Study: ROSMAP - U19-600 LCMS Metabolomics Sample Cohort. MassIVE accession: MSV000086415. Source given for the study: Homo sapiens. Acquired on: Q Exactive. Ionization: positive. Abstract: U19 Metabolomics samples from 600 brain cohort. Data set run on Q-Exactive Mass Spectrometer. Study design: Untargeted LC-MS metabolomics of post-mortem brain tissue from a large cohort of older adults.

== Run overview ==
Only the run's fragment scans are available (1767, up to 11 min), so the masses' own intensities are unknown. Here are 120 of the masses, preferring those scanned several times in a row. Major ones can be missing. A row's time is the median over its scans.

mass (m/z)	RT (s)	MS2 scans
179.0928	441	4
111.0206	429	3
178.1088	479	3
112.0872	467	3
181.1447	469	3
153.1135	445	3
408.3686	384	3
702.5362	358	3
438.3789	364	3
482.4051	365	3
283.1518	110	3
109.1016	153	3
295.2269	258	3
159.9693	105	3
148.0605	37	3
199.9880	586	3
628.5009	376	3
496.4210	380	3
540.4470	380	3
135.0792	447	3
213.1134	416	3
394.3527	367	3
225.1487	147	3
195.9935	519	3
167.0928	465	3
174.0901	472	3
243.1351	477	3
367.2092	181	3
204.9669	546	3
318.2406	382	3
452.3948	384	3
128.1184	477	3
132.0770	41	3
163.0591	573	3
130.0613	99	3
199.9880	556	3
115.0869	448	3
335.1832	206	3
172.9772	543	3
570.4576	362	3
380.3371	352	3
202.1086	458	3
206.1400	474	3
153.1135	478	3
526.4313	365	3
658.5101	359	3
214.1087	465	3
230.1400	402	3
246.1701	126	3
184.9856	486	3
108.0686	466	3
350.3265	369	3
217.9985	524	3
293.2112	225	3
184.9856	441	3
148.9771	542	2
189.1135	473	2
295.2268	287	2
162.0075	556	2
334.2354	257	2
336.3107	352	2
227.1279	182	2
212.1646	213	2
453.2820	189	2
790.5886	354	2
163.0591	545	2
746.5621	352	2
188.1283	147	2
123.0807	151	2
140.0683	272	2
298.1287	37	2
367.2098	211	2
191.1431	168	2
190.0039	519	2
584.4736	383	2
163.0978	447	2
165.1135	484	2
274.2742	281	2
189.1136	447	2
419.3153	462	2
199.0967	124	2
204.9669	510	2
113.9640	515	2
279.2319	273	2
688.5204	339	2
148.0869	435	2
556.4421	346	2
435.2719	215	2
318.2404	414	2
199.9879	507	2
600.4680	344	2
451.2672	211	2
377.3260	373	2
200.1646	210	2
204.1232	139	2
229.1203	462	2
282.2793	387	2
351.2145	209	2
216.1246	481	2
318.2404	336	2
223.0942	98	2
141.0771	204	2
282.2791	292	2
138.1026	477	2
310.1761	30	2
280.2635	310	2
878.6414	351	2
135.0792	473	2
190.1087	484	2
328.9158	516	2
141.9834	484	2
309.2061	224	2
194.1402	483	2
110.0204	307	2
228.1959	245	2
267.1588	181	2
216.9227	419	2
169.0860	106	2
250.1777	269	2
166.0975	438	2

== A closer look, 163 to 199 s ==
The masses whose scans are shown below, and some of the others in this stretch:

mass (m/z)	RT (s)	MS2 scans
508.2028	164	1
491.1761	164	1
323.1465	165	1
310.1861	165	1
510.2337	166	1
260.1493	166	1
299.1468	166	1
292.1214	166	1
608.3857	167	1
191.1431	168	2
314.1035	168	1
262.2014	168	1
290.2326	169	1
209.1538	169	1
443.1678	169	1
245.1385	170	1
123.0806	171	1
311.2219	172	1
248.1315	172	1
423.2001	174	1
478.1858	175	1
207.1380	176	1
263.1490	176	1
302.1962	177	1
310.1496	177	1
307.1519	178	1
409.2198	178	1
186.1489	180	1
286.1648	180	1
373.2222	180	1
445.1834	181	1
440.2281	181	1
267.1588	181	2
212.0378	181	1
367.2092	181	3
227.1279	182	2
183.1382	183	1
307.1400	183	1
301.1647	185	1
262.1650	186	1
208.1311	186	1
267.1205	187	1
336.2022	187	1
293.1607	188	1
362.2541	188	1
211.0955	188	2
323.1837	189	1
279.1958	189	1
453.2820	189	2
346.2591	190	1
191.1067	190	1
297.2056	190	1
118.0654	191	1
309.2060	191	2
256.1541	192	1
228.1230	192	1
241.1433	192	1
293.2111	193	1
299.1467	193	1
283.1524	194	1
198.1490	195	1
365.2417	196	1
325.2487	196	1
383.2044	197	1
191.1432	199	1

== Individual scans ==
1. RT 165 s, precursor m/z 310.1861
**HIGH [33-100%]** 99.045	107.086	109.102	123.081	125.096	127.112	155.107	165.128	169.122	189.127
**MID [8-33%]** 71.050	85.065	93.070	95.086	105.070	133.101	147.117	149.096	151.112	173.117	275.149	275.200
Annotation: C13H28NO7+; most likely C13H24O7 as [M+NH4]+. No structure assigned. A better scan would help confirm this.
Peaks: 275.149 C13H23O6+ (loss of H2O + NH3); 173.117 C9H17O3+ (loss of C4H11NO4); 169.122 C10H17O2+; 165.128 C11H17O+; 155.107 C9H15O2+; 151.112 C10H15O+; 149.096 C10H13O+; 147.117 C11H15+; 133.101 C10H13+; 127.112 C8H15O+ (loss of C5H13NO6); 125.096 C8H13O+; 123.081 C8H11O+; 109.102 C8H13+; 107.086 C8H11+; 105.070 C8H9+; 99.045 C5H7O2+; 95.086 C7H11+; 93.070 C7H9+; 85.065 C5H9O+; 71.050 C4H7O+

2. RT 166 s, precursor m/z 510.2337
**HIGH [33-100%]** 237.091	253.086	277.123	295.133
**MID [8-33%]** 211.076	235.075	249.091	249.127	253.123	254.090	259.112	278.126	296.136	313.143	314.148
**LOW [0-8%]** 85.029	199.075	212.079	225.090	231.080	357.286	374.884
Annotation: C25H36NO10+; most likely C25H32O10 as [M+NH4]+. No structure assigned.
Peaks: 277.123 C19H17O2+; 259.112 C19H15O+; 253.123 C17H17O2+; 253.086 C16H13O3+; 249.127 C18H17O+; 249.091 C17H13O2+; 237.091 C16H13O2+; 235.075 C16H11O2+; 231.080 C17H11O+; 211.076 C14H11O2+; 199.075 C13H11O2+; 85.029 C4H5O2+

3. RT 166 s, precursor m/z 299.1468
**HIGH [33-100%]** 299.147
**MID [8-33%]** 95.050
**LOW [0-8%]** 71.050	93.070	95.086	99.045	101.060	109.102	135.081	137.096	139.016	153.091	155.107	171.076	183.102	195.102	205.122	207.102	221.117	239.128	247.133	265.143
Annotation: Tentative composition C13H24NaO6+. This spectrum alone may not be enough to confirm it.
Peaks: 299.147 precursor; 239.128 C13H19O4+; 221.117 C13H17O3+; 207.102 C12H15O3+; 205.122 C13H17O2+; 195.102 C11H15O3+; 183.102 C10H15O3+; 155.107 C9H15O2+ (loss of C4H9NaO4); 153.091 C9H13O2+; 137.096 C9H13O+; 135.081 C9H11O+; 109.102 C8H13+ (loss of C5H11NaO6); 101.060 C5H9O2+ (loss of C8H15NaO4); 99.045 C5H7O2+; 95.086 C7H11+; 95.050 C6H7O+; 93.070 C7H9+; 71.050 C4H7O+

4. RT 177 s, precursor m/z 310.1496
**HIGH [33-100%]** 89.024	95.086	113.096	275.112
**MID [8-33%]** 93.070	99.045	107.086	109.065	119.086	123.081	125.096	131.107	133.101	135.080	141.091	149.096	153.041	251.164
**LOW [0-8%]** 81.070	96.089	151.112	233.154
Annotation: Tentative composition C12H24NO8+.
Peaks: 275.112 C12H19O7+ (loss of H2O + NH3); 153.041 C4H9O6+ (loss of C8H15NO2); 151.112 C10H15O+; 149.096 C10H13O+; 141.091 C8H13O2+ (loss of C4H11NO6); 135.080 C9H11O+; 133.101 C10H13+; 131.107 C7H15O2+ (loss of C5H9NO6); 125.096 C8H13O+ (loss of C4H11NO7); 123.081 C8H11O+; 119.086 C9H11+; 113.096 C7H13O+ (loss of C5H11NO7); 109.065 C7H9O+; 107.086 C8H11+; 99.045 C5H7O2+; 95.086 C7H11+; 93.070 C7H9+; 89.024 C3H5O3+; 81.070 C6H9+

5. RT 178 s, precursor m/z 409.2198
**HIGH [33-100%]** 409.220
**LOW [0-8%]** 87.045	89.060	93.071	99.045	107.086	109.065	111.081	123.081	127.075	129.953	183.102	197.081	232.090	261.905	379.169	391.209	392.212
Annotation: Tentative composition C20H34NaO7+.
Peaks: 409.220 precursor; 197.081 C10H13O4+; 183.102 C10H15O3+; 127.075 C7H11O2+; 123.081 C8H11O+; 111.081 C7H11O+; 109.065 C7H9O+; 107.086 C8H11+; 99.045 C5H7O2+; 93.071 C7H9+; 89.060 C4H9O2+; 87.045 C4H7O2+

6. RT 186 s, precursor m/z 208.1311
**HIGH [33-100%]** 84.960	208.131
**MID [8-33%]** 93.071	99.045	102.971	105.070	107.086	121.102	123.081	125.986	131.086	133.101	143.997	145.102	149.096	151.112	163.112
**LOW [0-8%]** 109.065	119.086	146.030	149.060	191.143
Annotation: By mass alone: 99.045 C5H7O2+. No formula scored well. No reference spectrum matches.

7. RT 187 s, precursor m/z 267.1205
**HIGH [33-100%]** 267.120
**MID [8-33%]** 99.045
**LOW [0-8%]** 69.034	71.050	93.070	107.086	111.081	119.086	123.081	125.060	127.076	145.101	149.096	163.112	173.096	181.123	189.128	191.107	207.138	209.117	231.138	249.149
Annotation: Tentative composition C12H20NaO5+.
Peaks: 267.120 precursor; 209.117 C12H17O3+; 191.107 C12H15O2+; 181.123 C11H17O2+ (loss of CH3NaO3); 173.096 C12H13O+; 163.112 C11H15O+; 149.096 C10H13O+; 145.101 C11H13+; 127.076 C7H11O2+ (loss of C5H9NaO3); 125.060 C7H9O2+ (loss of C5H11NaO3); 123.081 C8H11O+ (loss of C4H9NaO4); 119.086 C9H11+; 111.081 C7H11O+ (loss of C5H9NaO4); 107.086 C8H11+ (loss of C4H9NaO5); 99.045 C5H7O2+ (loss of C7H13NaO3); 93.070 C7H9+ (loss of C5H11NaO5); 71.050 C4H7O+ (loss of C8H13NaO4); 69.034 C4H5O+ (loss of C8H15NaO4)

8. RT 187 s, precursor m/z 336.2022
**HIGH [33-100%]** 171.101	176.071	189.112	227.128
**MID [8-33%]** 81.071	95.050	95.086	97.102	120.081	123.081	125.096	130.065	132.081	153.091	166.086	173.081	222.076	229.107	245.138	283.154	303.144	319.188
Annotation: The ion is C15H30NO7+. A better scan would help confirm this.
Peaks: 245.138 C12H21O5+ (loss of C3H9NO2); 227.128 C12H19O4+; 189.112 C9H17O4+ (loss of C6H13NO3); 176.071 C10H10NO2+; 173.081 C8H13O4+ (loss of C7H17NO3); 171.101 C9H15O3+ (loss of C6H15NO4); 166.086 C9H12NO2+; 153.091 C9H13O2+; 125.096 C8H13O+; 123.081 C8H11O+; 97.102 C7H13+; 95.086 C7H11+; 95.050 C6H7O+; 81.071 C6H9+

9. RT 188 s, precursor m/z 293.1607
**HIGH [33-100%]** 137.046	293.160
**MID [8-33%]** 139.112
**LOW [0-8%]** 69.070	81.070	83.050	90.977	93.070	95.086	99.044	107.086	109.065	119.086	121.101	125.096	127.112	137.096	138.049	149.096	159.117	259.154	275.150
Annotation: Candidate ion formulas, none certain: C14H21N4O3+, score 0.78. The first would be C14H20N4O3 as [M+H]+. Under C14H21N4O3+: fragment formulas: 275.150 C14H19N4O2+, 139.112 C9H15O+, 137.046 C5H5N4O+, 127.112 C8H15O+, 121.101 C9H13+, 119.086 C9H11+, 107.086 C8H11+, 99.044 C5H7O2+, 83.050 C5H7O+, 69.070 C5H9+. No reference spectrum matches.

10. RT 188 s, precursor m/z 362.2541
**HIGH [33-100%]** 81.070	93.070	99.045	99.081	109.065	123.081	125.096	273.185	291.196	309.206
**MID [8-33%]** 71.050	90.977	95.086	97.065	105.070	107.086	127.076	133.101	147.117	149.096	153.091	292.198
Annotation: Tentative composition C18H36NO6+.
Peaks: 309.206 C18H29O4+ (loss of 2 H2O + NH3); 291.196 C18H27O3+; 273.185 C18H25O2+; 153.091 C9H13O2+; 149.096 C10H13O+; 147.117 C11H15+; 133.101 C10H13+; 127.076 C7H11O2+; 125.096 C8H13O+; 123.081 C8H11O+; 109.065 C7H9O+; 107.086 C8H11+; 105.070 C8H9+; 99.081 C6H11O+; 99.045 C5H7O2+; 97.065 C6H9O+; 95.086 C7H11+; 93.070 C7H9+; 81.070 C6H9+; 71.050 C4H7O+

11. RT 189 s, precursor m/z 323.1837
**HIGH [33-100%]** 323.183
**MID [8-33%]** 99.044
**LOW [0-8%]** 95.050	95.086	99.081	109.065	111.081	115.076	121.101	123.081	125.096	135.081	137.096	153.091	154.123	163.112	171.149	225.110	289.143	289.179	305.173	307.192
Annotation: Precursor loses H2O to 305.173. By mass alone: 163.112 C11H15O+, 135.081 C9H11O+, 125.096 C8H13O+, 123.081 C8H11O+, 121.101 C9H13+, 115.076 C6H11O2+, 111.081 C7H11O+, 109.065 C7H9O+, 99.081 C6H11O+, 99.044 C5H7O2+, 95.086 C7H11+, 95.050 C6H7O+. No formula scored well. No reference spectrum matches.

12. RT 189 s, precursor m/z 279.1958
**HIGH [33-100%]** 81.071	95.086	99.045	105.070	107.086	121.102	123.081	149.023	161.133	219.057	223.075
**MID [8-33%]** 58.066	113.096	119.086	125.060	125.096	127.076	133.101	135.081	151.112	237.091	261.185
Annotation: C17H27O3+; most likely C17H26O3 as [M+H]+. No structure assigned.
Peaks: 261.185 C17H25O2+ (loss of H2O); 161.133 C12H17+ (loss of C5H10O3); 151.112 C10H15O+ (loss of C7H12O2); 135.081 C9H11O+ (loss of C8H16O2); 133.101 C10H13+ (loss of C7H14O3); 127.076 C7H11O2+ (loss of C10H16O); 125.096 C8H13O+ (loss of C9H14O2); 125.060 C7H9O2+ (loss of C10H18O); 123.081 C8H11O+ (loss of C9H16O2); 121.102 C9H13+ (loss of C8H14O3); 119.086 C9H11+ (loss of C8H16O3); 113.096 C7H13O+ (loss of C10H14O2); 107.086 C8H11+ (loss of C9H16O3); 105.070 C8H9+ (loss of C9H18O3); 99.045 C5H7O2+ (loss of C12H20O); 95.086 C7H11+ (loss of C10H16O3); 81.071 C6H9+ (loss of C11H18O3)

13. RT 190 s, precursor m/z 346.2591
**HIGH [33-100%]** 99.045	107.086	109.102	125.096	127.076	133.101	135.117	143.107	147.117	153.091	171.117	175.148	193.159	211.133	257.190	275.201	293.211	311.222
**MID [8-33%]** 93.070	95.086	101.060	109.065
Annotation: C18H36NO5+; most likely C18H32O5 as [M+NH4]+. No structure assigned.
Peaks: 293.211 C18H29O3+ (loss of 2 H2O + NH3); 275.201 C18H27O2+; 257.190 C18H25O+; 175.148 C13H19+; 171.117 C13H15+; 153.091 C9H13O2+; 147.117 C11H15+; 143.107 C8H15O2+; 135.117 C10H15+; 133.101 C10H13+; 127.076 C7H11O2+; 125.096 C8H13O+; 109.102 C8H13+; 109.065 C7H9O+; 107.086 C8H11+; 101.060 C5H9O2+; 99.045 C5H7O2+; 95.086 C7H11+; 93.070 C7H9+

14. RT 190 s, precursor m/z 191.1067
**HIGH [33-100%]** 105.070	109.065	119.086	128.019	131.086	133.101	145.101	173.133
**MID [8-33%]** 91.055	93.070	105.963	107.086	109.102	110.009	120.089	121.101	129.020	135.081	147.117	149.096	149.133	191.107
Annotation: C12H15O2+; most likely C12H14O2 as [M+H]+. No structure assigned.
Peaks: 191.107 precursor; 149.096 C10H13O+ (loss of C2H2O); 147.117 C11H15+ (loss of CO2); 145.101 C11H13+ (loss of CH2O2); 135.081 C9H11O+ (loss of C3H4O); 133.101 C10H13+ (loss of C2H2O2); 131.086 C10H11+ (loss of C2H4O2); 121.101 C9H13+ (loss of C3H2O2); 119.086 C9H11+ (loss of C3H4O2); 109.102 C8H13+ (loss of C4H2O2); 109.065 C7H9O+ (loss of C5H6O); 107.086 C8H11+ (loss of C4H4O2); 105.070 C8H9+ (loss of C4H6O2); 93.070 C7H9+ (loss of C5H6O2); 91.055 C7H7+ (loss of C5H8O2)

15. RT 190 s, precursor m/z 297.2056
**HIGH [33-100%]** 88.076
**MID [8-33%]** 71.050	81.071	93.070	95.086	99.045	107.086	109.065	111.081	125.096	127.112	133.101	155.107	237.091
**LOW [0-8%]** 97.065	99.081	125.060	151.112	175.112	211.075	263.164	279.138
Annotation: The ion is C17H29O4+. A better scan would help confirm this. Much of the strong signal is not assigned to this ion.

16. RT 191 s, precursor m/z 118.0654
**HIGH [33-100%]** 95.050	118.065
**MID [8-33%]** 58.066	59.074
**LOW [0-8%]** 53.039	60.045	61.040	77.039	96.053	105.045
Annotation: The ion is C8H8N+.

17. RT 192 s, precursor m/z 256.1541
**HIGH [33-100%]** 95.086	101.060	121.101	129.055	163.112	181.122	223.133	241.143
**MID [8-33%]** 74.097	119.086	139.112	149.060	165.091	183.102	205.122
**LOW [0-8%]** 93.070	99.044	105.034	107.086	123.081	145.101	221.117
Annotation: C13H22NO4+; most likely C13H18O4 as [M+NH4]+. No structure assigned. Likely class: Benzene and substituted derivatives.
Peaks: 221.117 C13H17O3+ (loss of H2O + NH3); 183.102 C10H15O3+ (loss of C3H7NO); 181.122 C11H17O2+ (loss of C2H5NO2); 165.091 C10H13O2+ (loss of C3H9NO2); 163.112 C11H15O+ (loss of C2H7NO3); 145.101 C11H13+; 139.112 C9H15O+ (loss of C4H7NO3); 129.055 C6H9O3+ (loss of C7H13NO); 123.081 C8H11O+ (loss of C5H11NO3); 121.101 C9H13+ (loss of C4H9NO4); 119.086 C9H11+ (loss of C4H11NO4); 107.086 C8H11+ (loss of C5H11NO4); 105.034 C7H5O+; 101.060 C5H9O2+ (loss of C8H13NO2); 99.044 C5H7O2+ (loss of C8H15NO2); 95.086 C7H11+ (loss of C6H11NO4); 93.070 C7H9+ (loss of C6H13NO4)
Ranked candidates for C13H18O4 [M+NH4]+: 2-(2-ethoxyethoxy)ethyl benzoate, CCOCCOCCOC(=O)c1ccccc1 7%; 2-tert-butylperoxyethyl benzoate, CC(C)(C)OOCCOC(=O)c1ccccc1 3%; something else 90%

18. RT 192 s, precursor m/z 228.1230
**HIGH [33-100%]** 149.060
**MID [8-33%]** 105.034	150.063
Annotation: Likely 2-(2-Hydroxyethoxy)ethyl benzoate, O=C(OCCOCCO)c1ccccc1 (C11H14O4, [M+NH4]+).
Peaks: 149.060 C9H9O2+ (*CCOC(=O)c1ccccc1); 105.034 C7H5O+ benzoyl
Ranked candidates for C11H14O4 [M+NH4]+: 2-(2-Hydroxyethoxy)ethyl benzoate, O=C(OCCOCCO)c1ccccc1 82%; something else 18%

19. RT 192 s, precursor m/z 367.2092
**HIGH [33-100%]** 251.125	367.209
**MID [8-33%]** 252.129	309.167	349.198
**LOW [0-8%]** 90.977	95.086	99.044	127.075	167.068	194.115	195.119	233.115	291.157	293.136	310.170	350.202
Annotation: Reads as magnesium adduct ion (MgC16H36O5Cl+).

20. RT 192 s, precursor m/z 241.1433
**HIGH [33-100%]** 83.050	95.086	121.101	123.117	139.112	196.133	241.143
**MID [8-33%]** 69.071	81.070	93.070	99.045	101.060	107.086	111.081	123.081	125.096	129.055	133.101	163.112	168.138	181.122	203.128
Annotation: Tentative composition C13H21O4+.
Peaks: 241.143 precursor; 203.128 C10H19O4+ (loss of C3H2); 181.122 C11H17O2+ (loss of C2H4O2); 163.112 C11H15O+ (loss of C2H6O3); 139.112 C9H15O+ (loss of C4H6O3); 133.101 C10H13+ (loss of C3H8O4); 129.055 C6H9O3+ (loss of C7H12O); 125.096 C8H13O+ (loss of C5H8O3); 123.117 C9H15+ (loss of C4H6O4); 123.081 C8H11O+ (loss of C5H10O3); 121.101 C9H13+ (loss of C4H8O4); 111.081 C7H11O+ (loss of C6H10O3); 107.086 C8H11+ (loss of C5H10O4); 101.060 C5H9O2+ (loss of C8H12O2); 99.045 C5H7O2+ (loss of C8H14O2); 95.086 C7H11+ (loss of C6H10O4); 93.070 C7H9+ (loss of C6H12O4); 83.050 C5H7O+ (loss of C8H14O3); 81.070 C6H9+ (loss of C7H12O4); 69.071 C5H9+ (loss of C8H12O4)
Ranked candidates for C13H20O4 [M+H]+: bis(prop-2-enyl) heptanedioate, C=CCOC(=O)CCCCCC(=O)OCC=C 4%; C#CCOC(=O)CCCCCCCCC(=O)O (in silico) 3%; 9-acetyloxynona-2,7-dienyl acetate, CC(=O)OCC=CCCCC=CCOC(C)=O 3%; something else 90%

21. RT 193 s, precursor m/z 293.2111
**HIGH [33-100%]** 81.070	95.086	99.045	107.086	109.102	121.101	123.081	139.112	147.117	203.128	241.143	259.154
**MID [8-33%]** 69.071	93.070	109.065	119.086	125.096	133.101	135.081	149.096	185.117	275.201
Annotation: Comes out with scan 13, and together they fit one molecule, C18H32O5, as [M+NH4]+ there and [M+H-2H2O]+ here. So this ion is probably C18H29O3+.
Peaks: 275.201 C18H27O2+ (loss of H2O); 185.117 C10H17O3+ (loss of C8H12); 149.096 C10H13O+ (loss of C8H16O2); 147.117 C11H15+ (loss of C7H14O3); 139.112 C9H15O+ (loss of C9H14O2); 135.081 C9H11O+ (loss of C9H18O2); 133.101 C10H13+ (loss of C8H16O3); 125.096 C8H13O+ (loss of C10H16O2); 123.081 C8H11O+ (loss of C10H18O2); 121.101 C9H13+ (loss of C9H16O3); 119.086 C9H11+ (loss of C9H18O3); 109.102 C8H13+ (loss of C10H16O3); 109.065 C7H9O+ (loss of C11H20O2); 107.086 C8H11+ (loss of C10H18O3); 99.045 C5H7O2+ (loss of C13H22O); 95.086 C7H11+ (loss of C11H18O3); 93.070 C7H9+; 81.070 C6H9+; 69.071 C5H9+

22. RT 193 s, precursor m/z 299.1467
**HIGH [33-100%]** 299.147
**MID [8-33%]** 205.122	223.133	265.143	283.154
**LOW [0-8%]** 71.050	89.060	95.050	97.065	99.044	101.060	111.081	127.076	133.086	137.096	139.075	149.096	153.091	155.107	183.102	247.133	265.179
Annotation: The ion is C13H24NaO6+. Another ion of the same compound would help confirm this.
Peaks: 299.147 precursor; 223.133 C13H19O3+; 183.102 C10H15O3+; 155.107 C9H15O2+ (loss of C4H9NaO4); 153.091 C9H13O2+; 149.096 C10H13O+; 139.075 C8H11O2+; 137.096 C9H13O+; 133.086 C6H13O3+ (loss of C7H11NaO3); 127.076 C7H11O2+ (loss of C6H13NaO4); 111.081 C7H11O+ (loss of C6H13NaO5); 101.060 C5H9O2+ (loss of C8H15NaO4); 99.044 C5H7O2+; 97.065 C6H9O+; 95.050 C6H7O+; 89.060 C4H9O2+; 71.050 C4H7O+

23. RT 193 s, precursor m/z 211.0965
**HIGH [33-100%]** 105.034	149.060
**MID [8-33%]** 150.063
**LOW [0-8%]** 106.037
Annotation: Likely 2-(2-Hydroxyethoxy)ethyl benzoate, O=C(OCCOCCO)c1ccccc1 (C11H14O4, [M+H]+). Likely class: Benzene and substituted derivatives.
Peaks: 149.060 C9H9O2+ (*CCOC(=O)c1ccccc1); 105.034 C7H5O+ benzoyl
Ranked candidates for C11H14O4 [M+H]+: 2-(2-Hydroxyethoxy)ethyl benzoate, O=C(OCCOCCO)c1ccccc1 76%; something else 24%

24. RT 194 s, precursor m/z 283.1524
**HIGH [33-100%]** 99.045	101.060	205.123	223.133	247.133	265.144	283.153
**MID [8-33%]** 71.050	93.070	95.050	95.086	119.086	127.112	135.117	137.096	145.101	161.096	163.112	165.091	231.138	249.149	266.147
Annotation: Precursor loses H2O to 265.144, 2 H2O to 247.133, C2H4O2 to 223.133. By mass alone: 145.101 C11H13+, 137.096 C9H13O+, 135.117 C10H15+, 127.112 C8H15O+, 119.086 C9H11+, 101.060 C5H9O2+, 99.045 C5H7O2+, 95.086 C7H11+, 93.070 C7H9+. No formula scored well. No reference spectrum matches.

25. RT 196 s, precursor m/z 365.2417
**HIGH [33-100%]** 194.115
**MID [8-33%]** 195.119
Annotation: Tentative composition C18H34N2NaO4+. A better scan would help confirm this.
Peaks: 194.115 C9H17NNaO2+ (loss of C9H17NO2)

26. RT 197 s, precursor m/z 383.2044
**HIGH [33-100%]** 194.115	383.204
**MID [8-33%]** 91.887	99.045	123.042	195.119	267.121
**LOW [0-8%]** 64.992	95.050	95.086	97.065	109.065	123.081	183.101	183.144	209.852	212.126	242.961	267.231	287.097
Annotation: C18H32NaO7+; most likely C18H32O7 as [M+Na]+. No structure assigned. Another ion of the same compound would help confirm this.
Peaks: 383.204 precursor; 267.231 C15H32NaO2+ (loss of C3O5); 267.121 C12H20NaO5+ (loss of C6H12O2); 183.101 C10H15O3+; 123.081 C8H11O+; 123.042 C5H8NaO2+; 109.065 C7H9O+; 99.045 C5H7O2+; 97.065 C6H9O+; 95.086 C7H11+; 95.050 C6H7O+

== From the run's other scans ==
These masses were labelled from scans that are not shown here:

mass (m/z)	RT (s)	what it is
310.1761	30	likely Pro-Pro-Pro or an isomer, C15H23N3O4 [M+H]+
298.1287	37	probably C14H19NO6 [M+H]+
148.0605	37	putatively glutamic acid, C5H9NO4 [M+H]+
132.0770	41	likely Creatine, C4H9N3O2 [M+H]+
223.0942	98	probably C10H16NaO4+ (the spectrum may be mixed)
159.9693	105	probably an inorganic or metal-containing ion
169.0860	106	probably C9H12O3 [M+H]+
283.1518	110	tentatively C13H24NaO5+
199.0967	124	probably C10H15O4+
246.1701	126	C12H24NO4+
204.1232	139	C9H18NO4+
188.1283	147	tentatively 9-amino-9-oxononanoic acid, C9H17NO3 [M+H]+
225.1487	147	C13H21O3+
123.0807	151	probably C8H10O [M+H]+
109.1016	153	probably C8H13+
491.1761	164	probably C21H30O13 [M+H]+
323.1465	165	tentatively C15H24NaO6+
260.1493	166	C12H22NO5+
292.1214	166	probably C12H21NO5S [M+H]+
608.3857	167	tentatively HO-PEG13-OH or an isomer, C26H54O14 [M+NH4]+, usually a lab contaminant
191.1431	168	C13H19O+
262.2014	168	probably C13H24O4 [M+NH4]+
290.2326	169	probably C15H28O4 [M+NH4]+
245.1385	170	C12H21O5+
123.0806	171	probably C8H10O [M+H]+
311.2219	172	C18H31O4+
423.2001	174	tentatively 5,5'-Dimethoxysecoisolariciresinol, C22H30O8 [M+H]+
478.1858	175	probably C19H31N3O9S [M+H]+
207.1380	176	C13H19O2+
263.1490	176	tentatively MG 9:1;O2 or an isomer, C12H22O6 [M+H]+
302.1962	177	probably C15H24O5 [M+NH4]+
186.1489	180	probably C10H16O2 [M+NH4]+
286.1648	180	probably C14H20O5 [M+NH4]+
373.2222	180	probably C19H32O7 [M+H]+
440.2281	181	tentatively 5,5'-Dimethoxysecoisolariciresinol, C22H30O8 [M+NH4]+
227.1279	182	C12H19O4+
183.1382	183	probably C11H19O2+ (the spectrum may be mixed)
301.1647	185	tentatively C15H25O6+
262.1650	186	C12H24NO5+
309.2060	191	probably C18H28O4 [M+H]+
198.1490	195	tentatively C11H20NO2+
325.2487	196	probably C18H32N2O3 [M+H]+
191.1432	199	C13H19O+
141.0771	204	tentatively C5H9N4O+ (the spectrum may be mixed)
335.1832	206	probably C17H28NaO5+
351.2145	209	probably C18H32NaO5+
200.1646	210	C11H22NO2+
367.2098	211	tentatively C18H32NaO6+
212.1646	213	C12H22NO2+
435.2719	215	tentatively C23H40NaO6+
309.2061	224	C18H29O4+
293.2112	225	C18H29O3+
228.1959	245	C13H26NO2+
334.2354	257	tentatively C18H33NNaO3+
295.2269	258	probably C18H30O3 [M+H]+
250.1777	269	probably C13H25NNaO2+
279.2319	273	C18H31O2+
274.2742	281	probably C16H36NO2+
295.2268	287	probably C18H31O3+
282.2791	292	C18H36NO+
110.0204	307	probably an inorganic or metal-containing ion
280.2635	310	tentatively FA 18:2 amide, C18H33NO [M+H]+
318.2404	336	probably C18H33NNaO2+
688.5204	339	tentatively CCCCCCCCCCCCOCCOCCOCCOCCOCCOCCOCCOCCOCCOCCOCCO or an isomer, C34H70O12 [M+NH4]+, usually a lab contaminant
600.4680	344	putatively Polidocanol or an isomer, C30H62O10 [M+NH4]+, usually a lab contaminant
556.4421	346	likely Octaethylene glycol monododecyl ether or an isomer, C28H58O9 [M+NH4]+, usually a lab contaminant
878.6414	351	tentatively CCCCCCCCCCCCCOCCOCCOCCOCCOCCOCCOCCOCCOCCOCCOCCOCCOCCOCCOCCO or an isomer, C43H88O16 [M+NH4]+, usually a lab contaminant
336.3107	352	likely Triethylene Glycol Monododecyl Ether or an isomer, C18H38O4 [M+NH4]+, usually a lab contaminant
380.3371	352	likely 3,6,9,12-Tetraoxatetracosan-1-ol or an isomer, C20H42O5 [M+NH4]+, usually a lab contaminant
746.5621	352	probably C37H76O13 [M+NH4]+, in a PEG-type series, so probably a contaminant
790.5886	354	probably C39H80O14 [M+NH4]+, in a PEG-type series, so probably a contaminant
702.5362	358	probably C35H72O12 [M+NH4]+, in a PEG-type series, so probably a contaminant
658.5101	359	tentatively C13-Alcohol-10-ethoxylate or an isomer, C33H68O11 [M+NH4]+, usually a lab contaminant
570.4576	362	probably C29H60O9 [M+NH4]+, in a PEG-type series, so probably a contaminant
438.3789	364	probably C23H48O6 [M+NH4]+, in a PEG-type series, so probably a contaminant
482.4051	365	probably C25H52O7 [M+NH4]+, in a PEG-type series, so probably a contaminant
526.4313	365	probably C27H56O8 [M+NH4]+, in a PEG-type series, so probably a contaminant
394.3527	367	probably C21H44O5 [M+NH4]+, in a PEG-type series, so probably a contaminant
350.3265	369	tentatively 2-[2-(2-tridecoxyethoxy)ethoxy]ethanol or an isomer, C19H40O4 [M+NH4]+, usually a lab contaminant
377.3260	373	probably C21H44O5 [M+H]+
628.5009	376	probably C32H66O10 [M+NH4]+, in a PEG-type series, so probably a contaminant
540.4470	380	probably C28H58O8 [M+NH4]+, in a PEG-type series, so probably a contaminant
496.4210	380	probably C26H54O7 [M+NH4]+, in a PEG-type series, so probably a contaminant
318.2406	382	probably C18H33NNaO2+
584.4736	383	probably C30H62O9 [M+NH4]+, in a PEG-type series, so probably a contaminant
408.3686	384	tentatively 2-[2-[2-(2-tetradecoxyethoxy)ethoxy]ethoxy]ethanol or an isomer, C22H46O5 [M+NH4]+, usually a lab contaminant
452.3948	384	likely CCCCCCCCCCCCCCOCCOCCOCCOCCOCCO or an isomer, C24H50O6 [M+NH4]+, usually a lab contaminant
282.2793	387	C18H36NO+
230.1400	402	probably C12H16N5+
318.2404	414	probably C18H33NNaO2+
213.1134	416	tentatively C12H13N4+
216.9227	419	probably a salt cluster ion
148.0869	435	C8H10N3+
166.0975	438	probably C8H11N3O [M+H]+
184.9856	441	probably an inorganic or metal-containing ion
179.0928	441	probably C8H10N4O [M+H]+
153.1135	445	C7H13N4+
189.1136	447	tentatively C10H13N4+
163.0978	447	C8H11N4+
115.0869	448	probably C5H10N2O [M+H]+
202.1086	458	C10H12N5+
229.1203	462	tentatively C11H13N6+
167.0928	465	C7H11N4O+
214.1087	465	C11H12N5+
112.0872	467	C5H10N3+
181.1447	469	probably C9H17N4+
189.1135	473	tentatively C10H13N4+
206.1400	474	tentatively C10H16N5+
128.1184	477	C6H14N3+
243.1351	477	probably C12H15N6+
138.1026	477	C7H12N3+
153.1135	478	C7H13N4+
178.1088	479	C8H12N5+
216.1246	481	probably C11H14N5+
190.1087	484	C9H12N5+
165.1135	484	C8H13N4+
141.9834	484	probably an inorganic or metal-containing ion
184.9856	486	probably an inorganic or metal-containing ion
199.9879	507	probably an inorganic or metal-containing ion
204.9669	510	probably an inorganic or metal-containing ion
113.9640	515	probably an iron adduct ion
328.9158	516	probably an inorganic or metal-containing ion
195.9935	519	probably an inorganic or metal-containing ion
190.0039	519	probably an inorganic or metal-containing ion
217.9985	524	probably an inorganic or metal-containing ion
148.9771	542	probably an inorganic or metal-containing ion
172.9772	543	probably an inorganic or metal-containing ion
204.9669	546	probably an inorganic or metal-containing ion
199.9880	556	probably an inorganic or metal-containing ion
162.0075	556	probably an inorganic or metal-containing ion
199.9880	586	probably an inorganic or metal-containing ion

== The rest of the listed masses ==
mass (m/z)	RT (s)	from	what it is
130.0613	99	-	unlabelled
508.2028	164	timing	probably [M+NH4]+ of the molecule that gives 491.1761 (C21H30O13)
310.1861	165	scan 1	probably C13H24O7 [M+NH4]+
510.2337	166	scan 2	probably C25H32O10 [M+NH4]+
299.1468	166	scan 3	tentatively C13H24NaO6+
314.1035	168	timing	probably [M+Na]+ of the molecule that gives 292.1214 (C12H21NO5S)
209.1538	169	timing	probably [M+H-2H2O]+ of the molecule that gives 262.2014 (C13H24O4)
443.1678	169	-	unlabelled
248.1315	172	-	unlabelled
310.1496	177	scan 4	tentatively C12H24NO8+
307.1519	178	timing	probably [M+Na]+ of the molecule that gives 302.1962 (C15H24O5)
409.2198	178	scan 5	tentatively C20H34NaO7+
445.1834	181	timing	probably [M+Na]+ of the molecule that gives 440.2281 (tentatively 5,5'-Dimethoxysecoisolariciresinol)
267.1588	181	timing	probably [M+H-H2O]+ of the molecule that gives 302.1962 (C15H24O5)
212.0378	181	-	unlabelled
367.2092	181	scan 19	probably a magnesium adduct ion
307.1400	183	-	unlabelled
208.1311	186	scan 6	unlabelled
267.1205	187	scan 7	tentatively C12H20NaO5+
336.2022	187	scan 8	probably C15H30NO7+
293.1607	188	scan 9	unlabelled
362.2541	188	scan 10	tentatively C18H36NO6+
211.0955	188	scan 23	likely 2-(2-Hydroxyethoxy)ethyl benzoate, C11H14O4 [M+H]+, usually a lab contaminant
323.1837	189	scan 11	unlabelled
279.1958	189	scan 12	probably C17H26O3 [M+H]+
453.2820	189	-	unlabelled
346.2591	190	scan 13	probably C18H32O5 [M+NH4]+
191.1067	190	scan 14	probably C12H14O2 [M+H]+
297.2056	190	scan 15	probably C17H29O4+ (the spectrum may be mixed)
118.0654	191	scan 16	probably C8H8N+
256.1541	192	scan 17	probably C13H18O4 [M+NH4]+
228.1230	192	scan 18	likely 2-(2-Hydroxyethoxy)ethyl benzoate, C11H14O4 [M+NH4]+, usually a lab contaminant
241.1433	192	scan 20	tentatively C13H21O4+
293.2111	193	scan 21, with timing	probably [M+H-2H2O]+ of the molecule that gives 346.2591 (C18H32O5)
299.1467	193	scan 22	probably C13H24NaO6+
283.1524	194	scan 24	unlabelled
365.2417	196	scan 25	tentatively C18H34N2NaO4+
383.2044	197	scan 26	probably C18H32O7 [M+Na]+
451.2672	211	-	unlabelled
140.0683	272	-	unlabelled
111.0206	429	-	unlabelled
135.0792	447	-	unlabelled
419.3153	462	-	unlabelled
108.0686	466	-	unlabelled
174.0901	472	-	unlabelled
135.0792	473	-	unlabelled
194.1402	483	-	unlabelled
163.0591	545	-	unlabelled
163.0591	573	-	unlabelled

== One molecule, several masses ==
- At 164 s, 2 masses probably come from one molecule, C21H30O13: 491.1761 [M+H]+ and 508.2028 [M+NH4]+.
- At 166 s, 2 masses probably come from one molecule, C12H21NO5S: 292.1214 [M+H]+ and 314.1035 [M+Na]+.
- At 168 s, 2 masses probably come from one molecule, C13H24O4: 262.2014 [M+NH4]+ and 209.1538 [M+H-2H2O]+.
- At 177 s, 3 masses probably come from one molecule, C15H24O5: 302.1962 [M+NH4]+, 307.1519 [M+Na]+ and 267.1588 [M+H-H2O]+.
- At 181 s, 2 masses probably come from one molecule, tentatively 5,5'-Dimethoxysecoisolariciresinol (C22H30O8): 440.2281 [M+NH4]+ and 445.1834 [M+Na]+.
- At 190 s, 2 masses probably come from one molecule, C18H32O5: 346.2591 [M+NH4]+ and 293.2111 [M+H-2H2O]+.